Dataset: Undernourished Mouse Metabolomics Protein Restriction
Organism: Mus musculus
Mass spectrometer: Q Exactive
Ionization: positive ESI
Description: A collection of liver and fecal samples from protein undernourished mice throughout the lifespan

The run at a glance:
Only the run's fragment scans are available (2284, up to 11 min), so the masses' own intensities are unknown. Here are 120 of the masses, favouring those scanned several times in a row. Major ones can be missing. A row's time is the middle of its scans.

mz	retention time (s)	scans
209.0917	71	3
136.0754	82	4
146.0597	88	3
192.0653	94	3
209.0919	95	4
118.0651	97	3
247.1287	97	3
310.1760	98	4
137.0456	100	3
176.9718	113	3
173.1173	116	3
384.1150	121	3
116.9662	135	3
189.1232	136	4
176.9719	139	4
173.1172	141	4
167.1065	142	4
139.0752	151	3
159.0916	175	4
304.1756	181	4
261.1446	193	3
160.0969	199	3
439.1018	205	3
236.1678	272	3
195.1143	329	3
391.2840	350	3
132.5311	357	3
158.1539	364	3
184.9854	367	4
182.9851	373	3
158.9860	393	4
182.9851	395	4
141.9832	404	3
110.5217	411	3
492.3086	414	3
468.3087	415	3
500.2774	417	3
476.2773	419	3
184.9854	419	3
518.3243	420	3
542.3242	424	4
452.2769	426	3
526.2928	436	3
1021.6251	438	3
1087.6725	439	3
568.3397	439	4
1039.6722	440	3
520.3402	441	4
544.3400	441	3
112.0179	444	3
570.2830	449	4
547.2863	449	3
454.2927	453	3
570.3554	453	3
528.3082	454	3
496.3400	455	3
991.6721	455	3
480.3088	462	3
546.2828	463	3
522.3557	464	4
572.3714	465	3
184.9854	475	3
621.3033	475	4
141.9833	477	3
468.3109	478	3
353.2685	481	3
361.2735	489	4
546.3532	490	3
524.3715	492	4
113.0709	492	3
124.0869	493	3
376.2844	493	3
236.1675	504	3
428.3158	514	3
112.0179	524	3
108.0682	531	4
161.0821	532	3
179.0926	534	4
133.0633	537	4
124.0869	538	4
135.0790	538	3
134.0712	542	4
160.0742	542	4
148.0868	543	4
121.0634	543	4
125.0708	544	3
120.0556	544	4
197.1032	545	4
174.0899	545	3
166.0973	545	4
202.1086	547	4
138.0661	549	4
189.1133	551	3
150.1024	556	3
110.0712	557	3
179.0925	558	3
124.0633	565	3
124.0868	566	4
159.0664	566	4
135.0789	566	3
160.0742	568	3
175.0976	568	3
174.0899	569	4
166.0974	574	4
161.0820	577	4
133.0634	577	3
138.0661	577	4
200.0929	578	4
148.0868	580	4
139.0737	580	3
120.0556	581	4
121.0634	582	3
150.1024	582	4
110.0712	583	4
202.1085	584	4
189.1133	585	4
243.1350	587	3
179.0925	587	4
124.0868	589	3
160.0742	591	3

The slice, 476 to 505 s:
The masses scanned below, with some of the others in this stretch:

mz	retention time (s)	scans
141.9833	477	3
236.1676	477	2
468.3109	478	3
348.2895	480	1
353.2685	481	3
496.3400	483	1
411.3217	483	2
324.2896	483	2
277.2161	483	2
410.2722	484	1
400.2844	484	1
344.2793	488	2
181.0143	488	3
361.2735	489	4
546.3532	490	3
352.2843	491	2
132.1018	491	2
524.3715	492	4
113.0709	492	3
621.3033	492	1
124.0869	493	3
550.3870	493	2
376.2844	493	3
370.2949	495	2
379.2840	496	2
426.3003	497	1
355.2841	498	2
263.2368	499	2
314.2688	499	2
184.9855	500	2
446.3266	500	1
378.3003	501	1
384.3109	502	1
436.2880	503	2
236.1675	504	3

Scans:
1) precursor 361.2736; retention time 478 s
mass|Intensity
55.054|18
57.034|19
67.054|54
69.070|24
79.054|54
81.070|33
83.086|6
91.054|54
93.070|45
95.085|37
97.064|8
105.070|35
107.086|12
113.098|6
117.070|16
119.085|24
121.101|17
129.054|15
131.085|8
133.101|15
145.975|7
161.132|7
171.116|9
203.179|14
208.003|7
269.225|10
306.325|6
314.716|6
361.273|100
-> The ion is C23H37O3+. Estimated probability 1.00.
Fragment ions: 55.054: C4H7+; 57.034: C3H5O+; 67.054: C5H7+; 69.070: C5H9+; 79.054: C6H7+; 81.070: C6H9+; 83.086: C6H11+; 91.054: C7H7+; 93.070: C7H9+; 95.085: C7H11+; 97.064: C6H9O+; 105.070: C8H9+; 107.086: C8H11+; 117.070: C9H9+; 119.085: C9H11+; 121.101: C9H13+; 129.054: C6H9O3+; 131.085: C10H11+; 133.101: C10H13+; 161.132: C12H17+; 171.116: C13H15+; 203.179: C15H23+; 361.273: precursor

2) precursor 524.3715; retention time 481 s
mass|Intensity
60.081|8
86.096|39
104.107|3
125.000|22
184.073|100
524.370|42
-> Level 3: LPC 18:0 | C26H54NO7P | [M+H]+. The spectrum gives chain length, not branching or attachment site.
Fragment ions: 60.081: C3H10N+; 86.096: C5H12N+; 125.000: C2H6O4P+; 184.073: C5H15NO4P+; 524.370: precursor

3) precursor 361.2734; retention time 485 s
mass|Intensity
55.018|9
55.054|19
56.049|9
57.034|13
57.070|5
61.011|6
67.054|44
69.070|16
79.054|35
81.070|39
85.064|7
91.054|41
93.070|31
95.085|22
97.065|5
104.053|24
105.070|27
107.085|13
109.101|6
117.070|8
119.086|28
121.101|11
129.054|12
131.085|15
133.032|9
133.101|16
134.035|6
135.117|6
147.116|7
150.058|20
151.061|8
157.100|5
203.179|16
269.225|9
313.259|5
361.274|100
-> The ion is C23H37O3+. Estimated probability 1.00.
Fragment ions: 55.018: C3H3O+; 55.054: C4H7+; 57.034: C3H5O+; 57.070: C4H9+; 67.054: C5H7+; 69.070: C5H9+; 79.054: C6H7+; 81.070: C6H9+; 85.064: C5H9O+; 91.054: C7H7+; 93.070: C7H9+; 95.085: C7H11+; 97.065: C6H9O+; 105.070: C8H9+; 107.085: C8H11+; 109.101: C8H13+; 117.070: C9H9+; 119.086: C9H11+; 121.101: C9H13+; 129.054: C6H9O3+; 131.085: C10H11+; 133.101: C10H13+; 135.117: C10H15+; 147.116: C11H15+; 157.100: C12H13+; 203.179: C15H23+; 269.225: C20H29+ (C3H8O3 lost); 361.274: precursor

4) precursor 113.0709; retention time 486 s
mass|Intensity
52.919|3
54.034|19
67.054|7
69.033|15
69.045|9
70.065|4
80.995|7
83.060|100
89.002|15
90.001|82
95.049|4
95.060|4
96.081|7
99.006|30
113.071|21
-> The ion is C5H9N2O+. Estimated probability 1.00.
Fragment ions: 54.034: C3H4N+ (C2H5NO lost); 69.033: C4H5O+ (CH4N2 lost); 69.045: C3H5N2+ (C2H4O lost); 70.065: C4H8N+ (HNCO lost); 83.060: C4H7N2+ (CH2O lost); 95.060: C5H7N2+ (H2O lost); 113.071: precursor
Ranked candidates for C5H8N2O [M+H]+: 23% 2H-pyrimidin-1-ylmethanol, OCN1C=CC=NC1; 3% N#CCCN1COC1 (in silico); 74% none of these

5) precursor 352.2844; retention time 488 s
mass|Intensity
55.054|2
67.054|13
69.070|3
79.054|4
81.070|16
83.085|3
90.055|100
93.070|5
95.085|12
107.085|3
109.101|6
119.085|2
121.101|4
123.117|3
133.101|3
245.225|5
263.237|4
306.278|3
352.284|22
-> Lipid FA 18:2 amide of alanine (C21H37NO3, [M+H]+), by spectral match. The chain is known only by its carbons and double bonds. Class: N-acyl amide.
Fragment ions: 55.054: C4H7+; 67.054: C5H7+; 69.070: C5H9+; 79.054: C6H7+; 81.070: C6H9+; 83.085: C6H11+; 90.055: C3H8NO2+; 93.070: C7H9+; 95.085: C7H11+; 107.085: C8H11+; 109.101: C8H13+; 119.085: C9H11+; 121.101: C9H13+; 123.117: C9H15+; 133.101: C10H13+; 245.225: C18H29+; 263.237: C18H31O+ (C3H7NO2 lost); 352.284: precursor

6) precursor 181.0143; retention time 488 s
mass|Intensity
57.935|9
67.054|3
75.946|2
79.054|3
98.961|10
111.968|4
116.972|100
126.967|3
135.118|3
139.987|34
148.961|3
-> Reads as inorganic or metal-containing ion. Estimated probability 0.80.

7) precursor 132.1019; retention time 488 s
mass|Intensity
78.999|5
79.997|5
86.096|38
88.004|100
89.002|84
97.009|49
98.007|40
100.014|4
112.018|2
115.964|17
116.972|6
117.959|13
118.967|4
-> The ion is C6H14NO2+. Much of the strong signal is not assigned to this ion.

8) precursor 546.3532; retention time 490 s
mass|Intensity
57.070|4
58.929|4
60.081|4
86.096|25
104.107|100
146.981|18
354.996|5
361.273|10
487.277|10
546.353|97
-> Appears at about the same time as scan 2, and together they fit one molecule, C26H54NO7P, as [M+H]+ there and [M+Na]+ here. That would make the ion C26H54NNaO7P+.
Fragment ions: 57.070: C4H9+; 86.096: C5H12N+; 104.107: C5H14NO+; 146.981: C2H5NaO4P+; 361.273: C23H37O3+; 487.277: C23H45NaO7P+ (C3H9N lost); 546.353: precursor

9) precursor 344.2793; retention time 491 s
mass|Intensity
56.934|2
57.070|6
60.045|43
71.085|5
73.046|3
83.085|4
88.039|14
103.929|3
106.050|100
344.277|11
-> C19H37NO4, seen as [M+H]+. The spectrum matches Ser-C16:0, CCCCCCCCCCCCCCCC(=O)NC(CO)C(=O)O (MSI level 2). The spectrum does not place double bonds or branches.
Fragment ions: 57.070: C4H9+; 60.045: C2H6NO+; 71.085: C5H11+; 83.085: C6H11+; 88.039: C3H6NO2+; 106.050: C3H8NO3+; 344.277: precursor

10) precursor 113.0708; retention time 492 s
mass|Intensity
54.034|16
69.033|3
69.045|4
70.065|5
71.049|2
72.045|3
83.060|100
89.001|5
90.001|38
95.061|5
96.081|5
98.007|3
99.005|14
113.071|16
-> The ion is C5H9N2O+. Estimated probability 1.00.
Fragment ions: 54.034: C3H4N+ (C2H5NO lost); 69.045: C3H5N2+ (C2H4O lost); 70.065: C4H8N+ (HNCO lost); 83.060: C4H7N2+ (CH2O lost); 95.061: C5H7N2+ (H2O lost); 113.071: precursor
Ranked candidates for C5H8N2O [M+H]+: 24% 2H-pyrimidin-1-ylmethanol, OCN1C=CC=NC1; 3% N#CCCN1COC1 (in silico); 73% none of these

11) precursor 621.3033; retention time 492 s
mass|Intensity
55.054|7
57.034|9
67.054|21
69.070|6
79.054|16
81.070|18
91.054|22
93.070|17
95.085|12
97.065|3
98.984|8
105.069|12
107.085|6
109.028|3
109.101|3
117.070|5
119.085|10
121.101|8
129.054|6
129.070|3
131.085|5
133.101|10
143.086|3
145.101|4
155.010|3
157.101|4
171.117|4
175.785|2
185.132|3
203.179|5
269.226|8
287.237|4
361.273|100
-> Tentatively the lipid LPI 20:4 (C29H49O12P, [M+H]+). Estimated probability 0.55.
Fragment ions: 55.054: C4H7+; 57.034: C3H5O+; 67.054: C5H7+; 69.070: C5H9+; 79.054: C6H7+; 81.070: C6H9+; 91.054: C7H7+; 93.070: C7H9+; 95.085: C7H11+; 98.984: H4O4P+; 105.069: C8H9+; 107.085: C8H11+; 117.070: C9H9+; 119.085: C9H11+; 121.101: C9H13+; 129.054: C6H9O3+; 131.085: C10H11+; 133.101: C10H13+; 145.101: C11H13+; 203.179: C15H23+; 269.226: C20H29+; 361.273: C23H37O3+

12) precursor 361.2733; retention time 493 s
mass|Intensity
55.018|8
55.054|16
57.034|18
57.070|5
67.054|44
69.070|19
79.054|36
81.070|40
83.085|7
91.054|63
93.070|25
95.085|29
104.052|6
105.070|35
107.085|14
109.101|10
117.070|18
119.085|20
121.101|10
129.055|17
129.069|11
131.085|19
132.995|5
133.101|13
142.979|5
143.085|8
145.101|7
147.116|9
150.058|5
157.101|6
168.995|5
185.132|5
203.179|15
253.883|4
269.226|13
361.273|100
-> The ion is C23H37O3+. Estimated probability 1.00.
Fragment ions: 55.018: C3H3O+; 55.054: C4H7+; 57.034: C3H5O+; 57.070: C4H9+; 67.054: C5H7+; 69.070: C5H9+; 79.054: C6H7+; 81.070: C6H9+; 83.085: C6H11+; 91.054: C7H7+; 93.070: C7H9+; 95.085: C7H11+; 105.070: C8H9+; 107.085: C8H11+; 109.101: C8H13+; 117.070: C9H9+; 119.085: C9H11+; 121.101: C9H13+; 129.055: C6H9O3+; 129.069: C10H9+; 131.085: C10H11+; 133.101: C10H13+; 143.085: C11H11+; 145.101: C11H13+; 147.116: C11H15+; 157.101: C12H13+; 185.132: C14H17+; 203.179: C15H23+; 269.226: C20H29+ (C3H8O3 lost); 361.273: precursor

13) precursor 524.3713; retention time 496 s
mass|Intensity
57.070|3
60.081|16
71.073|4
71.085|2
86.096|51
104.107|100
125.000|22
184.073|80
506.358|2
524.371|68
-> Fragments are those of a lysophosphatidylcholine. Mass fits LPC 18:0, C26H54NO7P, as [M+H]+. The spectrum gives chain length, not branching or attachment site.
Fragment ions: 60.081: C3H10N+; 86.096: C5H12N+; 104.107: C5H14NO+; 125.000: C2H6O4P+; 184.073: C5H15NO4P+; 524.371: precursor

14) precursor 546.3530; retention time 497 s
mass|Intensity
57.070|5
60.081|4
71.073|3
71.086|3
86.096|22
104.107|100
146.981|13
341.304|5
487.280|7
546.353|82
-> This mass peaks at the same time as that of scan 2, and the two masses fit one molecule, C26H54NO7P, as [M+H]+ there and [M+Na]+ here. That would make the ion C26H54NNaO7P+.
Fragment ions: 57.070: C4H9+; 86.096: C5H12N+; 104.107: C5H14NO+; 146.981: C2H5NaO4P+; 341.304: C21H41O3+; 487.280: C23H45NaO7P+ (C3H9N lost); 546.353: precursor

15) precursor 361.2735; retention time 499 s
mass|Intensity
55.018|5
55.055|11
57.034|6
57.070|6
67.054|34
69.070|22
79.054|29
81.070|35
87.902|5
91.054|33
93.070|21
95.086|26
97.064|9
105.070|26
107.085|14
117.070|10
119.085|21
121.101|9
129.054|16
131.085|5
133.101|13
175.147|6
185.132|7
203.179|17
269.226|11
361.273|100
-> The ion is C23H37O3+. Estimated probability 1.00.
Fragment ions: 55.018: C3H3O+; 55.055: C4H7+; 57.034: C3H5O+; 57.070: C4H9+; 67.054: C5H7+; 69.070: C5H9+; 79.054: C6H7+; 81.070: C6H9+; 91.054: C7H7+; 93.070: C7H9+; 95.086: C7H11+; 97.064: C6H9O+; 105.070: C8H9+; 107.085: C8H11+; 117.070: C9H9+; 119.085: C9H11+; 121.101: C9H13+; 129.054: C6H9O3+; 131.085: C10H11+; 133.101: C10H13+; 175.147: C13H19+; 185.132: C14H17+; 203.179: C15H23+; 269.226: C20H29+ (C3H8O3 lost); 361.273: precursor

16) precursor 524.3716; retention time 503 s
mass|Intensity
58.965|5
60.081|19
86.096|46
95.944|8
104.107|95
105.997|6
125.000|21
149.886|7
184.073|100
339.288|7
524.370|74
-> Level 3: LPC 18:0 | C26H54NO7P | [M+H]+.
Fragment ions: 60.081: C3H10N+; 86.096: C5H12N+; 104.107: C5H14NO+; 125.000: C2H6O4P+; 184.073: C5H15NO4P+; 339.288: C21H39O3+; 524.370: precursor

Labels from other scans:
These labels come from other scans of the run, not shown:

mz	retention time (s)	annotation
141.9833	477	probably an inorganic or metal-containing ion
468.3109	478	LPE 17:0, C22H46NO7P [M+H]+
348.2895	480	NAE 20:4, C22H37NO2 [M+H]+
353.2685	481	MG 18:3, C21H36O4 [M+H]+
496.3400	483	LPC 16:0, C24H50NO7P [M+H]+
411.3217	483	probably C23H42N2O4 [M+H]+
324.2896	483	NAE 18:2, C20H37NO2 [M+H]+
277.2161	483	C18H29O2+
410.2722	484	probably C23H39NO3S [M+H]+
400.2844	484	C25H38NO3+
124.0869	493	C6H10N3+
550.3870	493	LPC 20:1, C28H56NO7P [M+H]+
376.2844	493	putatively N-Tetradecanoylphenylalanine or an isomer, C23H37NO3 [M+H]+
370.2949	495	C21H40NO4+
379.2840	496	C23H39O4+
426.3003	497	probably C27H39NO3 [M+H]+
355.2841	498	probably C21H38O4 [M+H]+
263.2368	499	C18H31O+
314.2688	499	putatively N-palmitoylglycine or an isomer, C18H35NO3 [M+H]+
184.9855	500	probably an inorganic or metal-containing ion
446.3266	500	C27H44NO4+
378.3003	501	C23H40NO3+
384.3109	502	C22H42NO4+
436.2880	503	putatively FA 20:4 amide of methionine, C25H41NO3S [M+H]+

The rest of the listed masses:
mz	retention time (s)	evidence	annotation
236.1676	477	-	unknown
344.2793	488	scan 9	putatively Ser-C16:0 or an isomer, C19H37NO4 [M+H]+
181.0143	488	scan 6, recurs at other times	probably an inorganic or metal-containing ion (perhaps background, or a peak's tail)
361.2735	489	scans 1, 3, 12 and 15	C23H37O3+
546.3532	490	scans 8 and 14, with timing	probably [M+Na]+ of the molecule that gives 524.3715 (LPC 18:0)
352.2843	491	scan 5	putatively FA 18:2 amide of alanine, C21H37NO3 [M+H]+
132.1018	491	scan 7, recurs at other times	probably C6H14NO2+ (the spectrum may be mixed) (perhaps background, or a peak's tail)
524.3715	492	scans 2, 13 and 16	LPC 18:0, C26H54NO7P [M+H]+
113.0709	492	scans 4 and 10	C5H9N2O+
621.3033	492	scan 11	tentatively LPI 20:4, C29H49O12P [M+H]+
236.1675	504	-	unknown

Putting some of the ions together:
- At 492 s, 2 masses probably come from one molecule, LPC 18:0 (C26H54NO7P): 524.3715 [M+H]+ and 546.3532 [M+Na]+.